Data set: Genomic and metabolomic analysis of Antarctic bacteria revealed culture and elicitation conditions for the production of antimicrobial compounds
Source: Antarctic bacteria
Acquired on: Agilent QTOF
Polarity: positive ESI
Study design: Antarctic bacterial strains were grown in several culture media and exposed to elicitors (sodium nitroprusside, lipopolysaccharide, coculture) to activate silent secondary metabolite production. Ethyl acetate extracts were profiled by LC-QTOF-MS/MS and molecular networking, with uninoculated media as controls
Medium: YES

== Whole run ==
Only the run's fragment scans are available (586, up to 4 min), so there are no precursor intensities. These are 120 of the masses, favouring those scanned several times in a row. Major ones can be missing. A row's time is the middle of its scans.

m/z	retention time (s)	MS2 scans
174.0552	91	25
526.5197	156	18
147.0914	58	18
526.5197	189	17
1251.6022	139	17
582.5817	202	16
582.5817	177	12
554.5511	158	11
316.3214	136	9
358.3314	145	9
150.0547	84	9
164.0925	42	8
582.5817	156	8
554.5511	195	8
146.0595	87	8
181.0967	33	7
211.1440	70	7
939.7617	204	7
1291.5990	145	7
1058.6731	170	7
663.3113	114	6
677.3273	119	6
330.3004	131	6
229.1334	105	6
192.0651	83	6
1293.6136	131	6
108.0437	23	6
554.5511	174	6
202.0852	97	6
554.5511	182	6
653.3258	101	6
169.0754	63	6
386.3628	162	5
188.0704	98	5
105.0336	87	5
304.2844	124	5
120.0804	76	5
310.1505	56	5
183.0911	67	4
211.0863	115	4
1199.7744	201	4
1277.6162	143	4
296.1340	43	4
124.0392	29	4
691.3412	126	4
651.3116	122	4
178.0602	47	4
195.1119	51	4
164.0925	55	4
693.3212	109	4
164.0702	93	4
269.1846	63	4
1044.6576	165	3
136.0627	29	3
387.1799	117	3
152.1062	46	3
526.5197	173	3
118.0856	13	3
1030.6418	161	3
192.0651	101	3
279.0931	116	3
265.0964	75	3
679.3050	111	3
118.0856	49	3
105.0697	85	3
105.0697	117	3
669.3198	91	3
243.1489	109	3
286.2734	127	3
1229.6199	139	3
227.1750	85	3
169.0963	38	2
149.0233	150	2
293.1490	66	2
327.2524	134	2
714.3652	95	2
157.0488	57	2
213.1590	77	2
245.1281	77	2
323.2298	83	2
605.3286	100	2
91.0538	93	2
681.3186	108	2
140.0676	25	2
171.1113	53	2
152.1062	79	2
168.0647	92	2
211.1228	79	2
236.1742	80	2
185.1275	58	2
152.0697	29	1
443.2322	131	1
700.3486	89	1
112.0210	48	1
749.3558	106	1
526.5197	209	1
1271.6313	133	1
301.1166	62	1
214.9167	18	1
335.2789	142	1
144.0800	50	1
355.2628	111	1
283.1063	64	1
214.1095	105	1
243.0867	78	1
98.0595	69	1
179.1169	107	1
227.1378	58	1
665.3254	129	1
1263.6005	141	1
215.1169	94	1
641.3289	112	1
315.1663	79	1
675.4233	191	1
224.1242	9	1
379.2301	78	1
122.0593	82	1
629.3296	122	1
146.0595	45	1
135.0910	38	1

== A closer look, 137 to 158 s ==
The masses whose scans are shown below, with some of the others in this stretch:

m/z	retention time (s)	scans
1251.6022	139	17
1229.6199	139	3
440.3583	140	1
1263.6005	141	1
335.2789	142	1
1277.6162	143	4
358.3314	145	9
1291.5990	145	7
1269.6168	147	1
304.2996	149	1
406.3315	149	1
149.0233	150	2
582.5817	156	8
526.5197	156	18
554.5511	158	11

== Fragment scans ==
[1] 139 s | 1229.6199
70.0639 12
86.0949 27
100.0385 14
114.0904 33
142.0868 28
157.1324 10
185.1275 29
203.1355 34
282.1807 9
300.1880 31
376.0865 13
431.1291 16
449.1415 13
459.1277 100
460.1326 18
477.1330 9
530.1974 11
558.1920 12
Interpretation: Best ion formula, uncertain: C60H85N12O16+. (p = 0.86). Class: Peptidomimetics.
Peak formulas, by exact mass: 70.0639 C4H8N+; 86.0949 C5H12N+; 100.0385 C4H6NO2+; 114.0904 C6H12NO+; 142.0868 C7H12NO2+; 157.1324 C8H17N2O+; 185.1275 C9H17N2O2+; 282.1807 C14H24N3O3+

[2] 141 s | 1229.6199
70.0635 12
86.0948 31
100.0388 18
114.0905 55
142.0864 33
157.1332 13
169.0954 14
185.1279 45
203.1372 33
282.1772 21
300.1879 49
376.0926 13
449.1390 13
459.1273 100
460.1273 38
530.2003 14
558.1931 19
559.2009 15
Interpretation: Best ion formula, uncertain: C60H85N12O16+. (p = 0.86). Class: Peptidomimetics.
Peak formulas, by exact mass: 70.0635 C4H8N+; 86.0948 C5H12N+; 100.0388 C4H6NO2+; 114.0905 C6H12NO+; 142.0864 C7H12NO2+; 157.1332 C8H17N2O+; 185.1279 C9H17N2O2+

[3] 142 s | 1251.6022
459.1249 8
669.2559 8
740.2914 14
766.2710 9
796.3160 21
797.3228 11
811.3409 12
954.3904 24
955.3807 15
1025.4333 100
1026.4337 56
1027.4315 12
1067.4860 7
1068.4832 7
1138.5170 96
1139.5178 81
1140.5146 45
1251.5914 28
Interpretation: Ion C60H84N12NaO16+, likely [M+Na]+ of C60H84N12O16; structure open. (p = 0.75).
Ranked candidates for C60H84N12O16 [M+Na]+: Actinomycin D4, CC1=C2Oc3c(C)ccc(C(=O)NC4C(=O)NC(C)C(=O)N5CCCC5C(=O)N(C)CC(=O)N(C)C(C(C)C)C(=O)OC4C)c3NC2C(C(=O)NC2C(=O)NC(C(C)C)C(=O)N3CCCC3C(=O)N(C)CC(=O)N(C)C(C(C)C)C(=O)OC2C)=C(N)C1=O: 0.07; Cc1c2oc3c(C)ccc(C(=O)NC4C(=O)NC(C(C)C)C(=O)N(C)CC(=O)N(C)CC(=O)N(C)C(C(C)C)C(=O)OC4C)c3nc-2c(C(=O)NC2C(=O)NC(C(C)C)C(=O)N3CCCC3C(=O)N(C)CC(=O)N(C)C(C(C)C)C(=O)OC2C)c(N)c1=O: 0.05; Cc1c2oc3c(C)ccc(C(=O)NC4C(=O)NC(C(C)C)C(=O)N5CCCC5C(=O)N(C)CC(=O)N(C)C(C(C)C)C(=O)OC4C)c3nc-2c(C(=O)NC2CC(C)OC(=O)C(C(C)C)N(C)C(=O)N(C)C(=O)CN(C)C(=O)C(C(C)C)NC2=O)c(N)c1=O: 0.05; Actinomycin F9, Cc1c2oc3c(C)ccc(C(=O)NC4C(O)=NC(C(C)C)C(=O)N5CCCC5C(=O)N(C)CC(=O)N(C)C(C(C)C)C(=O)OC4C)c3nc-2c(C(=O)NC2C(O)=NC(C(C)C)C(=O)N(C)CC(=O)N(C)CC(=O)N(C)C(C(C)C)C(=O)OC2C)c(N)c1=O: 0.04; none of these: 0.79

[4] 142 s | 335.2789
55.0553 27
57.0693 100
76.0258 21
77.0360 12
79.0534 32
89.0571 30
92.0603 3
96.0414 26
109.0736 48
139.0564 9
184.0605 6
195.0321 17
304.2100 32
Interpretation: Best ion formula, uncertain: C18H39O5+. A better scan would help confirm this.

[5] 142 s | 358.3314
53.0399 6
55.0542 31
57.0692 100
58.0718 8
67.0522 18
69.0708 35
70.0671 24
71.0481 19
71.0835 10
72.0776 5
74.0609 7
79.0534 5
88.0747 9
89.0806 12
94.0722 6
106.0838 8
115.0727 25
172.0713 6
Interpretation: Best ion formula, uncertain: C21H44NO3+. (p = 0.75).
Peak formulas, by exact mass: 53.0399 C4H5+; 55.0542 C4H7+; 57.0692 C4H9+; 69.0708 C5H9+; 71.0481 C4H7O+; 79.0534 C6H7+

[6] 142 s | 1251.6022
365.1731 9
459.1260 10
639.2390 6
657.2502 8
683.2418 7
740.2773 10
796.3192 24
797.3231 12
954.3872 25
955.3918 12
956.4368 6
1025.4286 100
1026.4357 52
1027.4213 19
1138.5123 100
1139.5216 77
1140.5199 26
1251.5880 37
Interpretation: Ion C60H84N12NaO16+, likely [M+Na]+ of C60H84N12O16; structure open. (p = 0.75).
Ranked candidates for C60H84N12O16 [M+Na]+: Actinomycin D4, CC1=C2Oc3c(C)ccc(C(=O)NC4C(=O)NC(C)C(=O)N5CCCC5C(=O)N(C)CC(=O)N(C)C(C(C)C)C(=O)OC4C)c3NC2C(C(=O)NC2C(=O)NC(C(C)C)C(=O)N3CCCC3C(=O)N(C)CC(=O)N(C)C(C(C)C)C(=O)OC2C)=C(N)C1=O: 0.07; Cc1c2oc3c(C)ccc(C(=O)NC4C(=O)NC(C(C)C)C(=O)N(C)CC(=O)N(C)CC(=O)N(C)C(C(C)C)C(=O)OC4C)c3nc-2c(C(=O)NC2C(=O)NC(C(C)C)C(=O)N3CCCC3C(=O)N(C)CC(=O)N(C)C(C(C)C)C(=O)OC2C)c(N)c1=O: 0.05; Cc1c2oc3c(C)ccc(C(=O)NC4C(=O)NC(C(C)C)C(=O)N5CCCC5C(=O)N(C)CC(=O)N(C)C(C(C)C)C(=O)OC4C)c3nc-2c(C(=O)NC2CC(C)OC(=O)C(C(C)C)N(C)C(=O)N(C)C(=O)CN(C)C(=O)C(C(C)C)NC2=O)c(N)c1=O: 0.05; Actinomycin F9, Cc1c2oc3c(C)ccc(C(=O)NC4C(O)=NC(C(C)C)C(=O)N5CCCC5C(=O)N(C)CC(=O)N(C)C(C(C)C)C(=O)OC4C)c3nc-2c(C(=O)NC2C(O)=NC(C(C)C)C(=O)N(C)CC(=O)N(C)CC(=O)N(C)C(C(C)C)C(=O)OC2C)c(N)c1=O: 0.04; none of these: 0.79

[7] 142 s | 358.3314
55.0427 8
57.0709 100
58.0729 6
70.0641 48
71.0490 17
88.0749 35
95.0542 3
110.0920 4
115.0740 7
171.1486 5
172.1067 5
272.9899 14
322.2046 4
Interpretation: Best ion formula, uncertain: C21H44NO3+. (p = 0.68).
Peak formulas, by exact mass: 57.0709 C4H9+; 70.0641 C4H8N+; 71.0490 C4H7O+; 88.0749 C4H10NO+; 115.0740 C6H11O2+

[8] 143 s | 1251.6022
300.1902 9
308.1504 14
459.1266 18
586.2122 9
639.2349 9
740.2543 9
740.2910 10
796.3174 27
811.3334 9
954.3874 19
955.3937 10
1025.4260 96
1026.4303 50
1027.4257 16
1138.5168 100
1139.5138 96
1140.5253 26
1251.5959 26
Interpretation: Ion C60H84N12NaO16+, likely [M+Na]+ of C60H84N12O16; structure open. (p = 0.75).
Ranked candidates for C60H84N12O16 [M+Na]+: Actinomycin D4, CC1=C2Oc3c(C)ccc(C(=O)NC4C(=O)NC(C)C(=O)N5CCCC5C(=O)N(C)CC(=O)N(C)C(C(C)C)C(=O)OC4C)c3NC2C(C(=O)NC2C(=O)NC(C(C)C)C(=O)N3CCCC3C(=O)N(C)CC(=O)N(C)C(C(C)C)C(=O)OC2C)=C(N)C1=O: 0.07; Cc1c2oc3c(C)ccc(C(=O)NC4C(=O)NC(C(C)C)C(=O)N(C)CC(=O)N(C)CC(=O)N(C)C(C(C)C)C(=O)OC4C)c3nc-2c(C(=O)NC2C(=O)NC(C(C)C)C(=O)N3CCCC3C(=O)N(C)CC(=O)N(C)C(C(C)C)C(=O)OC2C)c(N)c1=O: 0.05; Cc1c2oc3c(C)ccc(C(=O)NC4C(=O)NC(C(C)C)C(=O)N5CCCC5C(=O)N(C)CC(=O)N(C)C(C(C)C)C(=O)OC4C)c3nc-2c(C(=O)NC2CC(C)OC(=O)C(C(C)C)N(C)C(=O)N(C)C(=O)CN(C)C(=O)C(C(C)C)NC2=O)c(N)c1=O: 0.05; Actinomycin F9, Cc1c2oc3c(C)ccc(C(=O)NC4C(O)=NC(C(C)C)C(=O)N5CCCC5C(=O)N(C)CC(=O)N(C)C(C(C)C)C(=O)OC4C)c3nc-2c(C(=O)NC2C(O)=NC(C(C)C)C(=O)N(C)CC(=O)N(C)CC(=O)N(C)C(C(C)C)C(=O)OC2C)c(N)c1=O: 0.04; none of these: 0.79

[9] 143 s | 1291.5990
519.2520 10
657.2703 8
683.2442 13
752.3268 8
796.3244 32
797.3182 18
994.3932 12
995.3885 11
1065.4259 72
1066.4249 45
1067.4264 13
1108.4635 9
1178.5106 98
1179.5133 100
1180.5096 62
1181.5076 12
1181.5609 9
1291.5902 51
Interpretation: Best ion formula, uncertain: C62H84N12NaO17+. (p = 0.62) Class: Peptidomimetics.

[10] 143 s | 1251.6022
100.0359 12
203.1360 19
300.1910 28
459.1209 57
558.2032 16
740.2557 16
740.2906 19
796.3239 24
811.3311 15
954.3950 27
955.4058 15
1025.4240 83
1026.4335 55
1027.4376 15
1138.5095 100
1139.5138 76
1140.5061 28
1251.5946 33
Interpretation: Ion C60H84N12NaO16+, likely [M+Na]+ of C60H84N12O16; structure open. A better scan would help confirm this. (p = 0.71).
Ranked candidates for C60H84N12O16 [M+Na]+: Actinomycin D4, CC1=C2Oc3c(C)ccc(C(=O)NC4C(=O)NC(C)C(=O)N5CCCC5C(=O)N(C)CC(=O)N(C)C(C(C)C)C(=O)OC4C)c3NC2C(C(=O)NC2C(=O)NC(C(C)C)C(=O)N3CCCC3C(=O)N(C)CC(=O)N(C)C(C(C)C)C(=O)OC2C)=C(N)C1=O: 0.05; Cc1c2oc3c(C)ccc(C(=O)NC4C(=O)NC(C(C)C)C(=O)N(C)CC(=O)N(C)CC(=O)N(C)C(C(C)C)C(=O)OC4C)c3nc-2c(C(=O)NC2C(=O)NC(C(C)C)C(=O)N3CCCC3C(=O)N(C)CC(=O)N(C)C(C(C)C)C(=O)OC2C)c(N)c1=O: 0.04; Cc1c2oc3c(C)ccc(C(=O)NC4C(=O)NC(C(C)C)C(=O)N5CCCC5C(=O)N(C)CC(=O)N(C)C(C(C)C)C(=O)OC4C)c3nc-2c(C(=O)NC2CC(C)OC(=O)C(C(C)C)N(C)C(=O)N(C)C(=O)CN(C)C(=O)C(C(C)C)NC2=O)c(N)c1=O: 0.03; Actinomycin F9, Cc1c2oc3c(C)ccc(C(=O)NC4C(O)=NC(C(C)C)C(=O)N5CCCC5C(=O)N(C)CC(=O)N(C)C(C(C)C)C(=O)OC4C)c3nc-2c(C(=O)NC2C(O)=NC(C(C)C)C(=O)N(C)CC(=O)N(C)CC(=O)N(C)C(C(C)C)C(=O)OC2C)c(N)c1=O: 0.03; none of these: 0.85
Peak formulas, by exact mass: 100.0359 C2H7NNaO2+; 1251.5946 precursor

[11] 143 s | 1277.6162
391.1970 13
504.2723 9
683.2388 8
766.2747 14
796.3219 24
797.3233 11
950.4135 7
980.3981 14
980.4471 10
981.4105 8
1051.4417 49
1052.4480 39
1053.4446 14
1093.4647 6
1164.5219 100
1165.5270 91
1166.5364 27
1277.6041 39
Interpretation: Ion C62H86N12NaO16+, likely [M+Na]+ of C62H86N12O16; structure open. (p = 0.93). Class: Peptidomimetics.
Ranked candidates for C62H86N12O16 [M+Na]+: Actinomycin D, Cc1c2oc3c(C)ccc(C(=O)NC4C(=O)NC(C(C)C)C(=O)N5CCCC5C(=O)N(C)CC(=O)N(C)C(C(C)C)C(=O)OC4C)c3nc-2c(C(=O)NC2C(=O)NC(C(C)C)C(=O)N3CCCC3C(=O)N(C)CC(=O)N(C)C(C(C)C)C(=O)OC2C)c(N)c1=O: 0.16; Cc1c2oc3c(C)ccc(C(=O)OC(C)C4NC(=O)C(C(C)C)N(C)C(=O)CN(C)C(=O)C5CCCN5C(=O)C(C(C)C)NC4=O)c3nc-2c(C(=O)OC(C)C2NC(=O)C(C(C)C)N(C)C(=O)CN(C)C(=O)C3CCCN3C(=O)C(C(C)C)NC2=O)c(N)c1=O: 0.09; Cc1c2oc3c(C)ccc(C(=O)NC4C(=O)NC(C(C)C)C(=O)N5CCCC5C(=O)N(C)CC(=O)N(C)C(C(C)C)C(=O)OC4C)c3nc-2c(C(=O)NC2C(=O)CC2OC(=O)C(C(C)C)N(C)C(=O)CN(C)C(=O)C2CCCN2C(=O)C(N)C(C)C)c(N)c1=O: 0.06; Actinomycin D-CD, CCC(C)C1NC(=O)C(NC(=O)c2cccc3oc4c(C)c(=O)c(N)c(C(=O)NC5C(=O)NC(C(C)C)C(=O)N6CCCC6C(=O)N(C)CC(=O)N(C)C(C(C)C)C(=O)OC5C)c-4nc23)C(C)OC(=O)C(C(C)C)N(C)C(=O)CN(C)C(=O)C2CCCN2C1=O: 0.05; none of these: 0.64

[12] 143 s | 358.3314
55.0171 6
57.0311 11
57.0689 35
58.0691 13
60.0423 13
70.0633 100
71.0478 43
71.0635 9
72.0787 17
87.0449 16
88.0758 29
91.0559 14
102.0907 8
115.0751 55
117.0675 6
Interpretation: Best ion formula, uncertain: C21H44NO3+. A better scan would help confirm this. (p = 0.79).
Peak formulas, by exact mass: 55.0171 C3H3O+; 57.0689 C4H9+; 70.0633 C4H8N+; 71.0478 C4H7O+; 87.0449 C4H7O2+; 88.0758 C4H10NO+; 102.0907 C5H12NO+; 115.0751 C6H11O2+

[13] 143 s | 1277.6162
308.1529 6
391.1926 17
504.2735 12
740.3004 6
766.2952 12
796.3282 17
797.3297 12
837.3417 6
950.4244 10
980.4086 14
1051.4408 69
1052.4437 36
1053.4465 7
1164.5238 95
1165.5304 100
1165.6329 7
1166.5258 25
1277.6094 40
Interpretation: Ion C62H86N12NaO16+, likely [M+Na]+ of C62H86N12O16; structure open. (p = 0.92). Class: Peptidomimetics.
Ranked candidates for C62H86N12O16 [M+Na]+: Actinomycin D, Cc1c2oc3c(C)ccc(C(=O)NC4C(=O)NC(C(C)C)C(=O)N5CCCC5C(=O)N(C)CC(=O)N(C)C(C(C)C)C(=O)OC4C)c3nc-2c(C(=O)NC2C(=O)NC(C(C)C)C(=O)N3CCCC3C(=O)N(C)CC(=O)N(C)C(C(C)C)C(=O)OC2C)c(N)c1=O: 0.16; Cc1c2oc3c(C)ccc(C(=O)OC(C)C4NC(=O)C(C(C)C)N(C)C(=O)CN(C)C(=O)C5CCCN5C(=O)C(C(C)C)NC4=O)c3nc-2c(C(=O)OC(C)C2NC(=O)C(C(C)C)N(C)C(=O)CN(C)C(=O)C3CCCN3C(=O)C(C(C)C)NC2=O)c(N)c1=O: 0.09; Cc1c2oc3c(C)ccc(C(=O)NC4C(=O)NC(C(C)C)C(=O)N5CCCC5C(=O)N(C)CC(=O)N(C)C(C(C)C)C(=O)OC4C)c3nc-2c(C(=O)NC2C(=O)CC2OC(=O)C(C(C)C)N(C)C(=O)CN(C)C(=O)C2CCCN2C(=O)C(N)C(C)C)c(N)c1=O: 0.06; Actinomycin D-CD, CCC(C)C1NC(=O)C(NC(=O)c2cccc3oc4c(C)c(=O)c(N)c(C(=O)NC5C(=O)NC(C(C)C)C(=O)N6CCCC6C(=O)N(C)CC(=O)N(C)C(C(C)C)C(=O)OC5C)c-4nc23)C(C)OC(=O)C(C(C)C)N(C)C(=O)CN(C)C(=O)C2CCCN2C1=O: 0.05; none of these: 0.64

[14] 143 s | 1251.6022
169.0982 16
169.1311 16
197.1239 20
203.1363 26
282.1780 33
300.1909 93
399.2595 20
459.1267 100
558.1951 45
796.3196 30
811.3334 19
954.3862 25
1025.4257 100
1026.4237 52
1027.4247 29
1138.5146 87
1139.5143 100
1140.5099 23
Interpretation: Ion C60H84N12NaO16+, likely [M+Na]+ of C60H84N12O16; structure open. A better scan would help confirm this. (p = 0.71).
Ranked candidates for C60H84N12O16 [M+Na]+: Actinomycin D4, CC1=C2Oc3c(C)ccc(C(=O)NC4C(=O)NC(C)C(=O)N5CCCC5C(=O)N(C)CC(=O)N(C)C(C(C)C)C(=O)OC4C)c3NC2C(C(=O)NC2C(=O)NC(C(C)C)C(=O)N3CCCC3C(=O)N(C)CC(=O)N(C)C(C(C)C)C(=O)OC2C)=C(N)C1=O: 0.05; Cc1c2oc3c(C)ccc(C(=O)NC4C(=O)NC(C(C)C)C(=O)N(C)CC(=O)N(C)CC(=O)N(C)C(C(C)C)C(=O)OC4C)c3nc-2c(C(=O)NC2C(=O)NC(C(C)C)C(=O)N3CCCC3C(=O)N(C)CC(=O)N(C)C(C(C)C)C(=O)OC2C)c(N)c1=O: 0.04; Cc1c2oc3c(C)ccc(C(=O)NC4C(=O)NC(C(C)C)C(=O)N5CCCC5C(=O)N(C)CC(=O)N(C)C(C(C)C)C(=O)OC4C)c3nc-2c(C(=O)NC2CC(C)OC(=O)C(C(C)C)N(C)C(=O)N(C)C(=O)CN(C)C(=O)C(C(C)C)NC2=O)c(N)c1=O: 0.03; Actinomycin F9, Cc1c2oc3c(C)ccc(C(=O)NC4C(O)=NC(C(C)C)C(=O)N5CCCC5C(=O)N(C)CC(=O)N(C)C(C(C)C)C(=O)OC4C)c3nc-2c(C(=O)NC2C(O)=NC(C(C)C)C(=O)N(C)CC(=O)N(C)CC(=O)N(C)C(C(C)C)C(=O)OC2C)c(N)c1=O: 0.03; none of these: 0.85
Peak formulas, by exact mass: 169.1311 C7H18N2NaO+

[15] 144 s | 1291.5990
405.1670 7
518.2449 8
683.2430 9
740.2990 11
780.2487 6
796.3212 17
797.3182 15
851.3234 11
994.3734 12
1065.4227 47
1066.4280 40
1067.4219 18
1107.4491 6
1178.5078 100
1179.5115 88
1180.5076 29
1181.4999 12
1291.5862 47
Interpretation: Best ion formula, uncertain: C62H84N12NaO17+. (p = 0.62) Class: Peptidomimetics.

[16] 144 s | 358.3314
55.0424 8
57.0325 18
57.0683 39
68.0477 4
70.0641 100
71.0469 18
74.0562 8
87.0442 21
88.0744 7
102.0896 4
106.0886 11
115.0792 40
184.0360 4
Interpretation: Ion C21H44NO3+, likely [M+H]+ of C21H43NO3; structure open. (p = 0.85).
Peak formulas, by exact mass: 57.0325 C3H5O+; 57.0683 C4H9+; 70.0641 C4H8N+; 87.0442 C4H7O2+; 88.0744 C4H10NO+; 102.0896 C5H12NO+

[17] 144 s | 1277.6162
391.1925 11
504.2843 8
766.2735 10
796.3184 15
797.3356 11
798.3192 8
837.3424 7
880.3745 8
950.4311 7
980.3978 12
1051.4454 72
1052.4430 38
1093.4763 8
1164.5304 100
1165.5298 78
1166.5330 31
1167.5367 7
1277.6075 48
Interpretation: Ion C62H86N12NaO16+, likely [M+Na]+ of C62H86N12O16; structure open. (p = 0.92). Class: Peptidomimetics.
Ranked candidates for C62H86N12O16 [M+Na]+: Actinomycin D, Cc1c2oc3c(C)ccc(C(=O)NC4C(=O)NC(C(C)C)C(=O)N5CCCC5C(=O)N(C)CC(=O)N(C)C(C(C)C)C(=O)OC4C)c3nc-2c(C(=O)NC2C(=O)NC(C(C)C)C(=O)N3CCCC3C(=O)N(C)CC(=O)N(C)C(C(C)C)C(=O)OC2C)c(N)c1=O: 0.16; Cc1c2oc3c(C)ccc(C(=O)OC(C)C4NC(=O)C(C(C)C)N(C)C(=O)CN(C)C(=O)C5CCCN5C(=O)C(C(C)C)NC4=O)c3nc-2c(C(=O)OC(C)C2NC(=O)C(C(C)C)N(C)C(=O)CN(C)C(=O)C3CCCN3C(=O)C(C(C)C)NC2=O)c(N)c1=O: 0.09; Cc1c2oc3c(C)ccc(C(=O)NC4C(=O)NC(C(C)C)C(=O)N5CCCC5C(=O)N(C)CC(=O)N(C)C(C(C)C)C(=O)OC4C)c3nc-2c(C(=O)NC2C(=O)CC2OC(=O)C(C(C)C)N(C)C(=O)CN(C)C(=O)C2CCCN2C(=O)C(N)C(C)C)c(N)c1=O: 0.06; Actinomycin D-CD, CCC(C)C1NC(=O)C(NC(=O)c2cccc3oc4c(C)c(=O)c(N)c(C(=O)NC5C(=O)NC(C(C)C)C(=O)N6CCCC6C(=O)N(C)CC(=O)N(C)C(C(C)C)C(=O)OC5C)c-4nc23)C(C)OC(=O)C(C(C)C)N(C)C(=O)CN(C)C(=O)C2CCCN2C1=O: 0.05; none of these: 0.64

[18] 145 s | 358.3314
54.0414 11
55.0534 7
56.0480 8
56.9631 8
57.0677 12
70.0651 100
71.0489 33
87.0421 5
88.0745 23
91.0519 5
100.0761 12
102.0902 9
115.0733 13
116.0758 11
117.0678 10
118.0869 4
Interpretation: Best ion formula, uncertain: C21H44NO3+. A better scan would help confirm this. (p = 0.85).
Peak formulas, by exact mass: 55.0534 C4H7+; 56.0480 C3H6N+; 70.0651 C4H8N+; 71.0489 C4H7O+; 87.0421 C4H7O2+; 88.0745 C4H10NO+; 100.0761 C5H10NO+; 102.0902 C5H12NO+; 117.0678 C9H9+

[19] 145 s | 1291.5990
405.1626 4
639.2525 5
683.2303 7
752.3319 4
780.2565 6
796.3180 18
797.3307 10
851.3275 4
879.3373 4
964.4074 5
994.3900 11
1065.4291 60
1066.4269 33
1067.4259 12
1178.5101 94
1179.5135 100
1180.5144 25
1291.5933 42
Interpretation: Best ion formula, uncertain: C62H84N12NaO17+. (p = 0.62) Class: Peptidomimetics.

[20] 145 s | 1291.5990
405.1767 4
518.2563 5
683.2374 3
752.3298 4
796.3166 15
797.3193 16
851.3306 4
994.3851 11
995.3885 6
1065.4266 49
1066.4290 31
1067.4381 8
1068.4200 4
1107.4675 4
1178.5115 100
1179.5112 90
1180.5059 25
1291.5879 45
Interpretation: Best ion formula, uncertain: C62H84N12NaO17+. (p = 0.62) Class: Peptidomimetics.

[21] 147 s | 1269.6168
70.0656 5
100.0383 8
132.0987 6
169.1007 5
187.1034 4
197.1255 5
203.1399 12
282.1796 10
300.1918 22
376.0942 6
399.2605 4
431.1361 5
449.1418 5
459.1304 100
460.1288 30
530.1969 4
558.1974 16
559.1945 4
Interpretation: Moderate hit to Actinomycin X2, Cc1c2oc3c(C)ccc(C(=O)NC4C(=O)NC(C(C)C)C(=O)N5CCCC5C(=O)N(C)CC(=O)N(C)C(C(C)C)C(=O)OC4C)c3nc-2c(C(=O)NC2C(=O)NC(C(C)C)C(=O)N3CC(=O)CC3C(=O)N(C)CC(=O)N(C)C(C(C)C)C(=O)OC2C)c(N)c1=O; C62H84N12O17 as [M+H]+. The formula is firmer than the structure. Compound class: Organic acids and derivatives / Peptidomimetics.
Peak formulas, by exact mass: 100.0383 C4H6NO2+; 169.1007 C13H13+; 203.1399 C9H19N2O3+

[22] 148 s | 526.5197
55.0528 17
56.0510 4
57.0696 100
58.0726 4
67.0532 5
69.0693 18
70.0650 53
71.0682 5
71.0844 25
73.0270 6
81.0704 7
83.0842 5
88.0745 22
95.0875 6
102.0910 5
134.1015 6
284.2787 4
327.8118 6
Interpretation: Composition C33H68NO3+; not identified further. (p = 0.96).
Peak formulas, by exact mass: 55.0528 C4H7+; 57.0696 C4H9+; 67.0532 C5H7+; 69.0693 C5H9+; 71.0844 C5H11+; 73.0270 C3H5O2+; 81.0704 C6H9+; 83.0842 C6H11+

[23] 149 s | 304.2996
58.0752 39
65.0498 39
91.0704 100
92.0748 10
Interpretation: Composition C21H38N+; not identified further. Some main peaks are unassigned, so the spectrum may be mixed.

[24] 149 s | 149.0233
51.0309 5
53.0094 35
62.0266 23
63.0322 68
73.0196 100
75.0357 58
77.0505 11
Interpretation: Best ion formula, uncertain: C8H5O3+. A better scan would help confirm this. Some main peaks are unassigned, so the spectrum may be mixed.

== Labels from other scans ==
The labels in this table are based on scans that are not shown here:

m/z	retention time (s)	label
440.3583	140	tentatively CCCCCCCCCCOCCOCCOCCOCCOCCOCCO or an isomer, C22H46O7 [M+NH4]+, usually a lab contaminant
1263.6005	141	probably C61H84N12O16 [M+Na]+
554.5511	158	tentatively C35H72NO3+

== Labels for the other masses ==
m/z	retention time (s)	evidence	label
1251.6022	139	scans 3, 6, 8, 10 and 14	probably C60H84N12O16 [M+Na]+
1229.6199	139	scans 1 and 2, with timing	probably [M+H]+ of the molecule that gives 1251.6022 (C60H84N12O16)
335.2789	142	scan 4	tentatively C18H39O5+
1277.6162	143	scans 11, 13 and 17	probably C62H86N12O16 [M+Na]+
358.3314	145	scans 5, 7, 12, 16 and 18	probably C21H43NO3 [M+H]+
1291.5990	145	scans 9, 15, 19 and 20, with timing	probably [M+Na]+ of the molecule that gives 1269.6168 (tentatively Actinomycin X2 or an isomer)
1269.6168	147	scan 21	tentatively Actinomycin X2 or an isomer, C62H84N12O17 [M+H]+
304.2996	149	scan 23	probably C21H38N+ (the spectrum may be mixed)
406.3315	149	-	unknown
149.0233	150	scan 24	tentatively C8H5O3+ (the spectrum may be mixed)
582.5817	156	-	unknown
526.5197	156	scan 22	C33H68NO3+

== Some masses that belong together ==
- At 139 s, 2 masses probably come from one molecule, C60H84N12O16: 1251.6022 [M+Na]+ and 1229.6199 [M+H]+.
- At 147 s, 2 masses probably come from one molecule, tentatively Actinomycin X2 or an isomer (C62H84N12O17): 1269.6168 [M+H]+ and 1291.5990 [M+Na]+.